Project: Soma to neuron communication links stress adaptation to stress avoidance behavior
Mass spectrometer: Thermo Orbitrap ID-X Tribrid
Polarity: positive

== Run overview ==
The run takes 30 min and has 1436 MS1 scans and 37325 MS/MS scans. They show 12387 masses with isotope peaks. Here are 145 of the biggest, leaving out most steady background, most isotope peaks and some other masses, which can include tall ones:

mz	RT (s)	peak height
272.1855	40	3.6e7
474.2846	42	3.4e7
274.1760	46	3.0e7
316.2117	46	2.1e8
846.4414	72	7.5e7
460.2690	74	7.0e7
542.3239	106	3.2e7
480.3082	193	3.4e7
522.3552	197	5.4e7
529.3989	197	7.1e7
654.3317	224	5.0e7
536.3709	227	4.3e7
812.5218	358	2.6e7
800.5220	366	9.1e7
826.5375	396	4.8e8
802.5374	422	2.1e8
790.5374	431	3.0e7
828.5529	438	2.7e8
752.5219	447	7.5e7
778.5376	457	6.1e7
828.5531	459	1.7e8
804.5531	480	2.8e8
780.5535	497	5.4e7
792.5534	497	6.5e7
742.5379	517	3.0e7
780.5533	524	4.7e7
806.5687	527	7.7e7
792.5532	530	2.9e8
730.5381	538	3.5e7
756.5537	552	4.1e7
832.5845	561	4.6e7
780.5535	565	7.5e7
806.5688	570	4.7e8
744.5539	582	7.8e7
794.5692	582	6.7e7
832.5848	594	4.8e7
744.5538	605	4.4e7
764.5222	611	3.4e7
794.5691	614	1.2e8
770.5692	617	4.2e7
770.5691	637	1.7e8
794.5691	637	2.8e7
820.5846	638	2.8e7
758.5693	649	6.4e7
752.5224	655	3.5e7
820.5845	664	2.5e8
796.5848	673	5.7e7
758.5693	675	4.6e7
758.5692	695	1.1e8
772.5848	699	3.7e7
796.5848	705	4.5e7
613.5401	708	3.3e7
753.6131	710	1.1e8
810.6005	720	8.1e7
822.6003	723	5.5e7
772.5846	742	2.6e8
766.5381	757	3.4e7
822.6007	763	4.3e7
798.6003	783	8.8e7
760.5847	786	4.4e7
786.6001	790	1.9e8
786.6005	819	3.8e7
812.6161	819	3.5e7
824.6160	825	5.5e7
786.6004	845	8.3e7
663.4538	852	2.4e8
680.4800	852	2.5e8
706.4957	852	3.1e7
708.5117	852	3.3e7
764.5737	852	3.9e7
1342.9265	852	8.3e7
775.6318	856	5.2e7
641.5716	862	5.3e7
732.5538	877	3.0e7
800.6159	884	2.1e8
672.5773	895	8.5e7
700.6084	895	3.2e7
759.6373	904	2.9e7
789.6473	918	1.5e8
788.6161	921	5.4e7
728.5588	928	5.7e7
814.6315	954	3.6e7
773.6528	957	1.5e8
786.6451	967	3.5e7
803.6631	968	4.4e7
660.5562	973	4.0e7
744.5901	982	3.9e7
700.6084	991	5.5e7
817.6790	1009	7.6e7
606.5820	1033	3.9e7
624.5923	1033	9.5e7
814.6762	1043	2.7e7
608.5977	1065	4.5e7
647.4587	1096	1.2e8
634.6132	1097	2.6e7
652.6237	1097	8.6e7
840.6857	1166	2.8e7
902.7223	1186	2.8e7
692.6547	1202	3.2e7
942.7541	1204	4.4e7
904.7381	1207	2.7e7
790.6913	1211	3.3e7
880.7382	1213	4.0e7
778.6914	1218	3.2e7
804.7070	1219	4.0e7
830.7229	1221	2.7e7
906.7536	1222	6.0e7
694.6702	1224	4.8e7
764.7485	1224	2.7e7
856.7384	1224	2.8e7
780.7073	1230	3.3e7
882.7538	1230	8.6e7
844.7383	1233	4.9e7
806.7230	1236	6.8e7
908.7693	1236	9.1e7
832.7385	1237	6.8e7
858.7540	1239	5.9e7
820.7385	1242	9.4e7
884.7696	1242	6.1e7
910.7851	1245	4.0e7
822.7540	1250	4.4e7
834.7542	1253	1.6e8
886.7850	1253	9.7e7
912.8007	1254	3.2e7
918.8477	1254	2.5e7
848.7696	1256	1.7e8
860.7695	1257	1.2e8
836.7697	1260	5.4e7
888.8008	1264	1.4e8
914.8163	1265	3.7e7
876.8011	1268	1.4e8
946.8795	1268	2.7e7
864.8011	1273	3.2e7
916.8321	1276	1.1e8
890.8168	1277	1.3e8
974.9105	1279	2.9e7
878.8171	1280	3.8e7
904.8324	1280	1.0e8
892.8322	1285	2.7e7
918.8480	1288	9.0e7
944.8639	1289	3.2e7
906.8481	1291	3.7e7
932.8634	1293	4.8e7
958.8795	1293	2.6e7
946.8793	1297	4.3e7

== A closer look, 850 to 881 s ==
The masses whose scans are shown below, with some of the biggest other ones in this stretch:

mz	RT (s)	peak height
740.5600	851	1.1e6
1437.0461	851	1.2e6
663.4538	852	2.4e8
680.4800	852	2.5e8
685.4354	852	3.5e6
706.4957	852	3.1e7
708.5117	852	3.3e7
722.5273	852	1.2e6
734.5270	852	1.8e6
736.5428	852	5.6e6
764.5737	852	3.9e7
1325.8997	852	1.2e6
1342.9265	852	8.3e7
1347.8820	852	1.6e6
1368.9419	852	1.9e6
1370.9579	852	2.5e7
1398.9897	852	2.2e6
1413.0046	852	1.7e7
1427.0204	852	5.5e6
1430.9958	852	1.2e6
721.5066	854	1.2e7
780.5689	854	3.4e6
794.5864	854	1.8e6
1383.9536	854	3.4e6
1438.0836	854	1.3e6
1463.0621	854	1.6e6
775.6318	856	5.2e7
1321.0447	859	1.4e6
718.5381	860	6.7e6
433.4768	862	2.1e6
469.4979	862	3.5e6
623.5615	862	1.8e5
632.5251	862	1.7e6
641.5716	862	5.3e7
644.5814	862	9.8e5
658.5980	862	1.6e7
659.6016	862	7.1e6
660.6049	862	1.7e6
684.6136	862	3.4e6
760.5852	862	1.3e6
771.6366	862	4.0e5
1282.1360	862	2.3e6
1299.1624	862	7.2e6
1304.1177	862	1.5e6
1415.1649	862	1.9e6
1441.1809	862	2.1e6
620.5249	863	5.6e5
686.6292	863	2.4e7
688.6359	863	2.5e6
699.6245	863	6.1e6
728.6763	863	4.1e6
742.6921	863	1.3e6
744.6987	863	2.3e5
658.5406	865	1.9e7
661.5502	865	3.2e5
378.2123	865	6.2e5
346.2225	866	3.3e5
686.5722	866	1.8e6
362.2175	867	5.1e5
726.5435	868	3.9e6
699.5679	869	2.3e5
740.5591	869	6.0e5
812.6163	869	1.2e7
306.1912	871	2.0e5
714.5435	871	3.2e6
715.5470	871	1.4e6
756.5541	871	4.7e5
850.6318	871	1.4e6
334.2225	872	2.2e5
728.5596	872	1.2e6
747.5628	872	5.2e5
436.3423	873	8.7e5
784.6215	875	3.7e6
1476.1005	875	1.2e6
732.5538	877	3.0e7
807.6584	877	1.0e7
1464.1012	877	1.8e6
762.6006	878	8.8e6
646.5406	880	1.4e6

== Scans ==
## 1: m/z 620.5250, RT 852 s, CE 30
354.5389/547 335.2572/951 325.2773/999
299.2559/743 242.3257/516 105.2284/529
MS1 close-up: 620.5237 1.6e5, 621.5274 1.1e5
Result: Composition C38H70NO5+; not identified further.

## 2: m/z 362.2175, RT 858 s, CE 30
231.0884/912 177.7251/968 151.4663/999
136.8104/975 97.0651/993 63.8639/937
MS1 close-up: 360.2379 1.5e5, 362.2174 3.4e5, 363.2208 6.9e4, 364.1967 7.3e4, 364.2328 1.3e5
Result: Ion formula probably C17H32NO7+. A better scan would help confirm this. Much of the strong signal is not assigned to this ion.

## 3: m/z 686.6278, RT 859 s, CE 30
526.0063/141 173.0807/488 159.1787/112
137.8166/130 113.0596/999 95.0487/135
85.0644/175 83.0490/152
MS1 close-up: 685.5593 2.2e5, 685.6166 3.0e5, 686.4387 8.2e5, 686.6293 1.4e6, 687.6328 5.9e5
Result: Ranked ion formulas (unconfirmed): C41H84NO6+, score 0.53. Top candidate: [M+NH4]+ of C41H80O6. If C41H84NO6+: assigned product ions: 173.0807 C8H13O4+, 113.0596 C6H9O2+, 95.0487 C6H7O+, 85.0644 C5H9O+, 83.0490 C5H7O+.

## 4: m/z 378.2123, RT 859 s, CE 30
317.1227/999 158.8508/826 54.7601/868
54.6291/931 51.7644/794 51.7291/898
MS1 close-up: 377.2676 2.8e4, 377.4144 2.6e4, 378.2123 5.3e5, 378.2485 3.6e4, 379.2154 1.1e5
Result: Ion formula probably C17H32NO8+. A better scan would help confirm this. Much of the strong signal is not assigned to this ion.

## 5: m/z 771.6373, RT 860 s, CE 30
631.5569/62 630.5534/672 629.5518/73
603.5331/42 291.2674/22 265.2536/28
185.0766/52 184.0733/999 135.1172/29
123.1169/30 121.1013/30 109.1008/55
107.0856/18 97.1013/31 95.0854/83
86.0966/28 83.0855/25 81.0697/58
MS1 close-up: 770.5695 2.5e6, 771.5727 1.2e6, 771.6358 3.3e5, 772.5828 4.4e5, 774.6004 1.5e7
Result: By mass alone: 109.1008 C8H13+, 95.0854 C7H11+, 81.0697 C6H9+. The spectrum may be mixed.

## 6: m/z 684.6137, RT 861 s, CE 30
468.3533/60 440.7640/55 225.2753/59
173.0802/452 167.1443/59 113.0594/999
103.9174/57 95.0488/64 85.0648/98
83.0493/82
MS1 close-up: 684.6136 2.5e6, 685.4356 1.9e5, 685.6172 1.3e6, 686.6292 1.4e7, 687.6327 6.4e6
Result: Ion formula probably C41H82NO6+. A better scan would help confirm this.
Peak formulas, by exact mass: 173.0802 = C8H13O4+; 113.0594 = C6H9O2+; 95.0488 = C6H7O+; 85.0648 = C5H9O+; 83.0493 = C5H7O+

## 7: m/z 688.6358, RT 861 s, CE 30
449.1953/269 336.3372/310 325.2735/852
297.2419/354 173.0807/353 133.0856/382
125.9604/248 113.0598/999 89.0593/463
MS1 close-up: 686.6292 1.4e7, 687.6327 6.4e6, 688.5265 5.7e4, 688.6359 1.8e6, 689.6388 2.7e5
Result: By mass alone: 173.0807 C8H13O4+, 133.0856 C6H13O3+, 113.0598 C6H9O2+, 89.0593 C4H9O2+.

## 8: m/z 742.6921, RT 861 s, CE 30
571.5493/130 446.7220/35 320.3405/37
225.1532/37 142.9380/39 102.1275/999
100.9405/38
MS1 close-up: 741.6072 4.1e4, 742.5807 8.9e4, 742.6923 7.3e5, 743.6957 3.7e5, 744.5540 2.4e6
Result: By mass alone: 102.1275 C6H16N+. Ranked ion formulas (unconfirmed): C45H92NO6+, score 0.54.

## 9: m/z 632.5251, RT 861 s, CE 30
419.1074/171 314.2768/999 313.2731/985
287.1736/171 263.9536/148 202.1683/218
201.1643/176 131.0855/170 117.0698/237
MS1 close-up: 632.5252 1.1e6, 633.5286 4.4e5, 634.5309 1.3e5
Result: Ion formula probably C39H70NO5+.

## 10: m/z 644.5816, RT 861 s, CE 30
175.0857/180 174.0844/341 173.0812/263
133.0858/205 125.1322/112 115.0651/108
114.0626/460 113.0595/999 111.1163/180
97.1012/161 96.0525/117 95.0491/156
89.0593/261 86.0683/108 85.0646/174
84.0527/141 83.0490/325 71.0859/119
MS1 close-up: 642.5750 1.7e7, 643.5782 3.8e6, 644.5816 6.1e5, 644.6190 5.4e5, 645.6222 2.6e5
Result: By mass alone: 133.0858 C6H13O3+, 125.1322 C9H17+, 113.0595 C6H9O2+, 111.1163 C8H15+, 97.1012 C7H13+, 95.0491 C6H7O+, 89.0593 C4H9O2+, 85.0646 C5H9O+, 83.0490 C5H7O+.

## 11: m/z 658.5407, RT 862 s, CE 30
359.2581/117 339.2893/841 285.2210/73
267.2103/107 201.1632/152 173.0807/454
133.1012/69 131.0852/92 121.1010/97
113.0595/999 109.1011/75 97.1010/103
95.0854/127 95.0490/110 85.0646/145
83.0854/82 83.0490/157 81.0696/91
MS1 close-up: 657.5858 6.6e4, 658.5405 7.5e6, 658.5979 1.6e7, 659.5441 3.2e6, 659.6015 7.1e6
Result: Ion formula probably C41H72NO5+. The spectrum may be mixed.
Peak formulas, by exact mass: 359.2581 = C23H35O3+; 339.2893 = C21H39O3+; 285.2210 = C20H29O+; 267.2103 = C20H27+; 201.1632 = C15H21+; 173.0807 = C8H13O4+; 133.1012 = C10H13+; 131.0852 = C10H11+; 121.1010 = C9H13+; 113.0595 = C6H9O2+; 109.1011 = C8H13+; 97.1010 = C7H13+; 95.0854 = C7H11+; 95.0490 = C6H7O+; 85.0646 = C5H9O+; 83.0854 = C6H11+; 83.0490 = C5H7O+; 81.0696 = C6H9+

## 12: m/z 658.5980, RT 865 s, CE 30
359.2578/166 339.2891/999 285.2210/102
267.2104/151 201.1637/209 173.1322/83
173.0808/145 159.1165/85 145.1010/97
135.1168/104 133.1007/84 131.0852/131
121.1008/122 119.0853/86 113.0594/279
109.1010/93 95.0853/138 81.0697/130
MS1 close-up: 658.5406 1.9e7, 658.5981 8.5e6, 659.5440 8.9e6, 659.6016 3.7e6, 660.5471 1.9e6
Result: Ranked ion formulas (unconfirmed): C39H80NO6+, score 0.94. Top candidate: [M+NH4]+ of C39H76O6. If C39H80NO6+: peaks explained: 339.2891 C21H39O3+, 285.2210 C20H29O+, 267.2104 C20H27+, 201.1637 C15H21+, 173.1322 C13H17+, 173.0808 C8H13O4+, 159.1165 C12H15+, 145.1010 C11H13+, 135.1168 C10H15+, 133.1007 C10H13+, 131.0852 C10H11+, 121.1008 C9H13+, 119.0853 C9H11+, 113.0594 C6H9O2+, 109.1010 C8H13+, 95.0853 C7H11+, 81.0697 C6H9+. The spectrum may be mixed.

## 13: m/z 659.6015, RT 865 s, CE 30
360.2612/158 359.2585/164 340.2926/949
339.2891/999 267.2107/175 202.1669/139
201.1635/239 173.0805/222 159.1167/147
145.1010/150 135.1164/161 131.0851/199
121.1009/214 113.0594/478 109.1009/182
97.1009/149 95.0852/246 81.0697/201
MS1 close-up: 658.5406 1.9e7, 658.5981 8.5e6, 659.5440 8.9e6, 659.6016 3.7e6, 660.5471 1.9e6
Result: By mass alone: 173.0805 C8H13O4+, 159.1167 C12H15+, 145.1010 C11H13+, 135.1164 C10H15+, 131.0851 C10H11+, 121.1009 C9H13+, 113.0594 C6H9O2+, 109.1009 C8H13+, 97.1009 C7H13+, 95.0852 C7H11+, 81.0697 C6H9+. The spectrum may be mixed.

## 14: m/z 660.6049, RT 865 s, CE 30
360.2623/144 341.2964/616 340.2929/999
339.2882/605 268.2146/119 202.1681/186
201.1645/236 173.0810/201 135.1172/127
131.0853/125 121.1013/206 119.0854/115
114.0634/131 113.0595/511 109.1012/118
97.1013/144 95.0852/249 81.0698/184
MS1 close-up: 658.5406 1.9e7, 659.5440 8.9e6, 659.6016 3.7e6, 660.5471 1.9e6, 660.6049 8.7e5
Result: By mass alone: 173.0810 C8H13O4+, 131.0853 C10H11+, 121.1013 C9H13+, 119.0854 C9H11+, 113.0595 C6H9O2+, 109.1012 C8H13+, 97.1013 C7H13+, 95.0852 C7H11+, 81.0698 C6H9+. The spectrum may be mixed.

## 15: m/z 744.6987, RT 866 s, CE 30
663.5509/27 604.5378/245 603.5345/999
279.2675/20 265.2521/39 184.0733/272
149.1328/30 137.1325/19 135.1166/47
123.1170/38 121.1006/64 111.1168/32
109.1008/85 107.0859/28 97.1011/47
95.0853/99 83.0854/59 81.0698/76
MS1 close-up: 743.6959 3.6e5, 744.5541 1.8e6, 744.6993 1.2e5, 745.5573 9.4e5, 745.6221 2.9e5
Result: By mass alone: 121.1006 C9H13+, 109.1008 C8H13+, 95.0853 C7H11+, 83.0854 C6H11+, 81.0698 C6H9+. Ranked ion formulas (unconfirmed): C45H95NO4P+, score 0.16. The spectrum may be mixed.

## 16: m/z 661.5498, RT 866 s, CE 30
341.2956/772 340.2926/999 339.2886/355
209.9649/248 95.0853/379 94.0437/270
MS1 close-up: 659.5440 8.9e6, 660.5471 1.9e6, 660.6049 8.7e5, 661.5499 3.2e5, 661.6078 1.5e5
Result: Ion formula probably C40H73N2O5+. Another ion of the same compound would help confirm this. Much of the strong signal is not assigned to this ion.

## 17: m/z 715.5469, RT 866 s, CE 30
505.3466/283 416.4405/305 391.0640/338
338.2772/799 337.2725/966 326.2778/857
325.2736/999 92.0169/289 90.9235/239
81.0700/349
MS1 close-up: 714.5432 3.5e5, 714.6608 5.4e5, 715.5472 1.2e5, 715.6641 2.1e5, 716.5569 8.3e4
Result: Composition C40H77NO7P+; not identified further. The selected precursor is its M+1 isotope peak. The spectrum may be mixed.

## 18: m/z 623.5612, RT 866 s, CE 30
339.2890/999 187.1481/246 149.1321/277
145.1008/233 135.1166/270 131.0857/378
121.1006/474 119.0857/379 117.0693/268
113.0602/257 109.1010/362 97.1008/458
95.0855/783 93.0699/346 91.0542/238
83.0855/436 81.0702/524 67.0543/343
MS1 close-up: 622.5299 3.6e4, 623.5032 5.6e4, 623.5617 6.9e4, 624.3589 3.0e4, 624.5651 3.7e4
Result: Likely formula C39H74O5 ([M+H]+, ion C39H75O5+). Class: Glycerolipids. The spectrum may be mixed.
Peak formulas, by exact mass: 339.2890 = C21H39O3+; 187.1481 = C14H19+; 149.1321 = C11H17+; 145.1008 = C11H13+; 135.1166 = C10H15+; 131.0857 = C10H11+; 121.1006 = C9H13+; 119.0857 = C9H11+; 117.0693 = C9H9+; 113.0602 = C6H9O2+; 109.1010 = C8H13+; 97.1008 = C7H13+; 95.0855 = C7H11+; 93.0699 = C7H9+; 91.0542 = C7H7+; 83.0855 = C6H11+; 81.0702 = C6H9+; 67.0543 = C5H7+

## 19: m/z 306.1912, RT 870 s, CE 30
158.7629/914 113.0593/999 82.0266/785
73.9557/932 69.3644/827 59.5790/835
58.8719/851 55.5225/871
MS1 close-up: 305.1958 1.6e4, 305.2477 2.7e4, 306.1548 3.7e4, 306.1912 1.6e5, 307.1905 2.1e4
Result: Ion formula probably C14H28NO6+. A better scan would help confirm this. Much of the strong signal is not assigned to this ion.

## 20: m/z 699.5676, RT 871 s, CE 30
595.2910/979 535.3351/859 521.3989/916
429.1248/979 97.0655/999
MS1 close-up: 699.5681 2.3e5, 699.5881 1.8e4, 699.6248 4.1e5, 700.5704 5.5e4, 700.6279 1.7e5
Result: Ion formula probably C43H75N2O5+. Another ion of the same compound would help confirm this. Much of the strong signal is not assigned to this ion. The spectrum may be mixed.

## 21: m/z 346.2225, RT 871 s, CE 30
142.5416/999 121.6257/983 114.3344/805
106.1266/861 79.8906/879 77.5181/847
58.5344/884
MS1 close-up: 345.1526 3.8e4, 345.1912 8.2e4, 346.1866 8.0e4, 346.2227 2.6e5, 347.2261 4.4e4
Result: Ion formula probably C17H32NO6+. A better scan would help confirm this. Much of the strong signal is not assigned to this ion.

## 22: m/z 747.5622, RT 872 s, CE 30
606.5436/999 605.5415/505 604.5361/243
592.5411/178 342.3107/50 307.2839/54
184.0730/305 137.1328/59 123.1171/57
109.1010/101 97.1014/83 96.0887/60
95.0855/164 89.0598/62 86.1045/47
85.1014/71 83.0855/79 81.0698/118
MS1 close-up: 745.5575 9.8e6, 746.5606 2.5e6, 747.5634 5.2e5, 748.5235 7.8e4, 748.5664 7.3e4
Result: Neutral losses: C2H8NO4P to 606.5436. By mass alone: 109.1010 C8H13+, 97.1014 C7H13+, 95.0855 C7H11+, 89.0598 C4H9O2+, 85.1014 C6H13+, 83.0855 C6H11+, 81.0698 C6H9+.

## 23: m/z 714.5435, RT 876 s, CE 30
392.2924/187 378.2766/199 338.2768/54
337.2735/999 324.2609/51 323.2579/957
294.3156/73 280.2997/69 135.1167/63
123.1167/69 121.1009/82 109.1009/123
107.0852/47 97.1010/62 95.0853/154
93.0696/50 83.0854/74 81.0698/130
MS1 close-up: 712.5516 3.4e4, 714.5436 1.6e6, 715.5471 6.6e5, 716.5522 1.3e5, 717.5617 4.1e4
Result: Likely formula C40H76NO7P ([M+H]+, ion C40H77NO7P+). Class: Glycerophospholipids.
Peak formulas, by exact mass: 392.2924 = C20H43NO4P+; 378.2766 = C19H41NO4P+; 337.2735 = C21H37O3+; 323.2579 = C20H35O3+; 294.3156 = C20H40N+; 280.2997 = C19H38N+; 135.1167 = C10H15+; 123.1167 = C9H15+; 121.1009 = C9H13+; 109.1009 = C8H13+; 107.0852 = C8H11+; 97.1010 = C7H13+; 95.0853 = C7H11+; 93.0696 = C7H9+; 83.0854 = C6H11+; 81.0698 = C6H9+

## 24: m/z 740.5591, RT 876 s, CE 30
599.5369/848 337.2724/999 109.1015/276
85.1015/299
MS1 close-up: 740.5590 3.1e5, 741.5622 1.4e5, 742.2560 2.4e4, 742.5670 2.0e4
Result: Composition C42H79NO7P+; not identified further. Class: Glycerophospholipids.
Peak formulas, by exact mass: 599.5369 = C40H71O3+; 337.2724 = C21H37O3+; 109.1015 = C8H13+; 85.1015 = C6H13+

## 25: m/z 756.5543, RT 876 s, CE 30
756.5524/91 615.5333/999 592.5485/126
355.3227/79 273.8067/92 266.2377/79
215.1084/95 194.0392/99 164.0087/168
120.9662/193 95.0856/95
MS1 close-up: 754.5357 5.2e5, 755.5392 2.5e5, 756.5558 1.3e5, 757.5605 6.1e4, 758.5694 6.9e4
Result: phosphatidylethanolamine; PE 37:3; C42H78NO8P; [M+H]+. Only the total of carbons and double bonds is known.
Peak formulas, by exact mass: 756.5524 = C42H79NO8P+ precursor; 615.5333 = C40H71O4+; 95.0856 = C7H11+

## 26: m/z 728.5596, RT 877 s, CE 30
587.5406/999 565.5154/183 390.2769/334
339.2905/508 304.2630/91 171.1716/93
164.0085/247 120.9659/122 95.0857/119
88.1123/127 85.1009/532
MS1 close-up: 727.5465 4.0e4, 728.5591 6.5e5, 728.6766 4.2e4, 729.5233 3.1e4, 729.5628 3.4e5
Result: Likely formula C41H78NO7P ([M+H]+, ion C41H79NO7P+). Class: Glycerophospholipids.
Peak formulas, by exact mass: 390.2769 = C20H41NO4P+; 339.2905 = C24H37N+•; 304.2630 = C20H34NO+; 95.0857 = C7H11+; 88.1123 = C5H14N+; 85.1009 = C6H13+

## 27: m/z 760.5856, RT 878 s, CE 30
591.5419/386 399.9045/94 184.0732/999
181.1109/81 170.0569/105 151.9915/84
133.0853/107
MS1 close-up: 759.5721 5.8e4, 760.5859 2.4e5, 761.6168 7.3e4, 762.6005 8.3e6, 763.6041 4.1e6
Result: Fragments are those of a phosphatidylcholine. Mass fits PC 34:1, C42H82NO8P, as [M+H]+. Only the total of carbons and double bonds is known.
Peak formulas, by exact mass: 184.0732 = C5H15NO4P+; 170.0569 = C4H13NO4P+

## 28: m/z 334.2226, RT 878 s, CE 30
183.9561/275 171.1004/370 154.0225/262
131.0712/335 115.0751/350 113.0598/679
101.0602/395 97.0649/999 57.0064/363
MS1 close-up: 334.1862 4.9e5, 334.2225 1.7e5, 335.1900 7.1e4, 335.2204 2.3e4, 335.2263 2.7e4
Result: Composition C16H32NO6+; not identified further.
Peak formulas, by exact mass: 171.1004 = C9H15O3+; 115.0751 = C6H11O2+; 113.0598 = C6H9O2+; 101.0602 = C5H9O2+; 97.0649 = C6H9O+

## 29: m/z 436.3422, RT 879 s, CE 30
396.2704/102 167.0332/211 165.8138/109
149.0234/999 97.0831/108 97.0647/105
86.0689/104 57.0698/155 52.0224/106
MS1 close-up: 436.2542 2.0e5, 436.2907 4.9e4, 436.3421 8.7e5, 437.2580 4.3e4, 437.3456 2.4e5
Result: Likely formula C26H42O4 ([M+NH4]+, ion C26H46NO4+). Class: Benzene and substituted derivatives.
Peak formulas, by exact mass: 167.0332 = C8H7O4+; 149.0234 = C8H5O3+; 97.0647 = C6H9O+; 57.0698 = C4H9+
Candidates for C26H42O4 [M+NH4]+, with the chance of each: Dinonyl phthalate, CCCCCCCCCOC(=O)c1ccccc1C(=O)OCCCCCCCCC (0.10); bis(2-ethylheptyl) benzene-1,2-dicarboxylate, CCCCCC(CC)COC(=O)c1ccccc1C(=O)OCC(CC)CCCCC (0.05); Di(2,6-dimethyl-4-heptyl) phthalate, CC(C)CC(CC(C)C)OC(=O)c1ccccc1C(=O)OC(CC(C)C)CC(C)C (0.05); dinonan-2-yl benzene-1,3-dicarboxylate, CCCCCCCC(C)OC(=O)c1cccc(C(=O)OC(C)CCCCCCC)c1 (0.04); other (0.76)

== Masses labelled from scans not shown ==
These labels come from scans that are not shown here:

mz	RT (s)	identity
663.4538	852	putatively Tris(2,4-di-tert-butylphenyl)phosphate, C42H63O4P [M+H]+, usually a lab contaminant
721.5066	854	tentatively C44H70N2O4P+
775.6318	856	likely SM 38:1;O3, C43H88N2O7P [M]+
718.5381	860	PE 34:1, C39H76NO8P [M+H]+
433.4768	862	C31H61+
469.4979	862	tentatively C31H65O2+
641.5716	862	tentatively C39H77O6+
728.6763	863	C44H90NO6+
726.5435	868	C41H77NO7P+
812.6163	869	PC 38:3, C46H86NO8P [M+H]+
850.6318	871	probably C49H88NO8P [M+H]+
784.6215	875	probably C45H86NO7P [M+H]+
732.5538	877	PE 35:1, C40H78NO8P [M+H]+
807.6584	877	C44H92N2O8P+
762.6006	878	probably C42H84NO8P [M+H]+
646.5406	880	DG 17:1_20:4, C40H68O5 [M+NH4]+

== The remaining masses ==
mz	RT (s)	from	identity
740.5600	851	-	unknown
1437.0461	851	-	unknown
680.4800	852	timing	probably [M+NH4]+ of the molecule that gives 663.4538 (putatively Tris(2,4-di-tert-butylphenyl)phosphate), usually a lab contaminant
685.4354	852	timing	probably [M+Na]+ of the molecule that gives 663.4538 (putatively Tris(2,4-di-tert-butylphenyl)phosphate), usually a lab contaminant
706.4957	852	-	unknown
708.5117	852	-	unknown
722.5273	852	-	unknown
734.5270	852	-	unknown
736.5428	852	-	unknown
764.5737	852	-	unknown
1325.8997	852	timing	probably [2M+H]+ of the molecule that gives 663.4538 (putatively Tris(2,4-di-tert-butylphenyl)phosphate), usually a lab contaminant
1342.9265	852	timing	probably [2M+NH4]+ of the molecule that gives 663.4538 (putatively Tris(2,4-di-tert-butylphenyl)phosphate), usually a lab contaminant
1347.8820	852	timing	probably [2M+Na]+ of the molecule that gives 663.4538 (putatively Tris(2,4-di-tert-butylphenyl)phosphate), usually a lab contaminant
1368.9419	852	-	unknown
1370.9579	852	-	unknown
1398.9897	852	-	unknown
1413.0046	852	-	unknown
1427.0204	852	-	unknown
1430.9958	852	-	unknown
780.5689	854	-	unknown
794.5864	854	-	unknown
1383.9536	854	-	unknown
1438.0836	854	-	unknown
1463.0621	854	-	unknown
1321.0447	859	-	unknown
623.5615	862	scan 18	probably C39H74O5 [M+H]+ (the spectrum may be mixed)
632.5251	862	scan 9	tentatively C39H70NO5+
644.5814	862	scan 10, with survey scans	probably an isotope peak of 641.5716
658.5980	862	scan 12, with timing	probably [M+NH4]+ of the molecule that gives 641.5716 (tentatively C39H76O6)
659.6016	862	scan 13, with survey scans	probably an isotope peak of 658.5980
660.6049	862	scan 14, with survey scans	probably an isotope peak of 658.5980
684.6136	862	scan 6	tentatively C41H82NO6+
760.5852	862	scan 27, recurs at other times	PC 34:1, C42H82NO8P [M+H]+ (perhaps background, or a peak's tail)
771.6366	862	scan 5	unknown
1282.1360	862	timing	probably [2M+H]+ of the molecule that gives 641.5716 (tentatively C39H76O6)
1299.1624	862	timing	probably [2M+NH4]+ of the molecule that gives 641.5716 (tentatively C39H76O6)
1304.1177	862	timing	probably [2M+Na]+ of the molecule that gives 641.5716 (tentatively C39H76O6)
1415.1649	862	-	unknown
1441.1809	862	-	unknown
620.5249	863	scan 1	probably C38H70NO5+
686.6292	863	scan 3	unknown
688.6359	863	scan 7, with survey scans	probably an isotope peak of 686.6292
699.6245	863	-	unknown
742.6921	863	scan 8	unknown
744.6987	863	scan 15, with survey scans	probably an isotope peak of 742.6921
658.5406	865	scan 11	tentatively C41H72NO5+ (the spectrum may be mixed)
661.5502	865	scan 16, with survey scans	probably an isotope peak of 658.5406, and not the ion that its scan alone suggests
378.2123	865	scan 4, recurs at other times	tentatively C17H32NO8+ (the spectrum may be mixed) (perhaps background, or a peak's tail)
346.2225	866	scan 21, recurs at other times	tentatively C17H32NO6+ (the spectrum may be mixed) (perhaps background, or a peak's tail)
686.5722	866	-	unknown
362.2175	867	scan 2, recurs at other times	tentatively C17H32NO7+ (the spectrum may be mixed) (perhaps background, or a peak's tail)
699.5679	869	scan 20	tentatively C43H75N2O5+ (the spectrum may be mixed)
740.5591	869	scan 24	C42H79NO7P+
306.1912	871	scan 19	tentatively C14H28NO6+ (the spectrum may be mixed)
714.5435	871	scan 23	probably C40H76NO7P [M+H]+
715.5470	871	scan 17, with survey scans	probably an isotope peak of 714.5435
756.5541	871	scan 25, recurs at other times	PE 37:3, C42H78NO8P [M+H]+ (perhaps background, or a peak's tail)
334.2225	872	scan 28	C16H32NO6+
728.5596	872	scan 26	probably C41H78NO7P [M+H]+
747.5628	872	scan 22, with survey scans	probably an isotope peak of 744.5540
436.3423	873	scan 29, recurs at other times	probably C26H42O4 [M+NH4]+ (perhaps background, or a peak's tail)
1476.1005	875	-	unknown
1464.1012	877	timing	probably [2M+H]+ of the molecule that gives 732.5538 (PE 35:1)

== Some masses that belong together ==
- At 852 s, 6 masses probably come from one molecule, putatively Tris(2,4-di-tert-butylphenyl)phosphate (C42H63O4P), usually a lab contaminant: 663.4538 [M+H]+, 685.4354 [M+Na]+, 680.4800 [M+NH4]+, 1325.8997 [2M+H]+, 1347.8820 [2M+Na]+ and 1342.9265 [2M+NH4]+.
- At 862 s, 5 masses probably come from one molecule, C39H76O6: 641.5716 [M+H]+, 658.5980 [M+NH4]+, 1282.1360 [2M+H]+, 1304.1177 [2M+Na]+ and 1299.1624 [2M+NH4]+.
- At 877 s, 2 masses probably come from one molecule, PE 35:1 (C40H78NO8P): 732.5538 [M+H]+ and 1464.1012 [2M+H]+.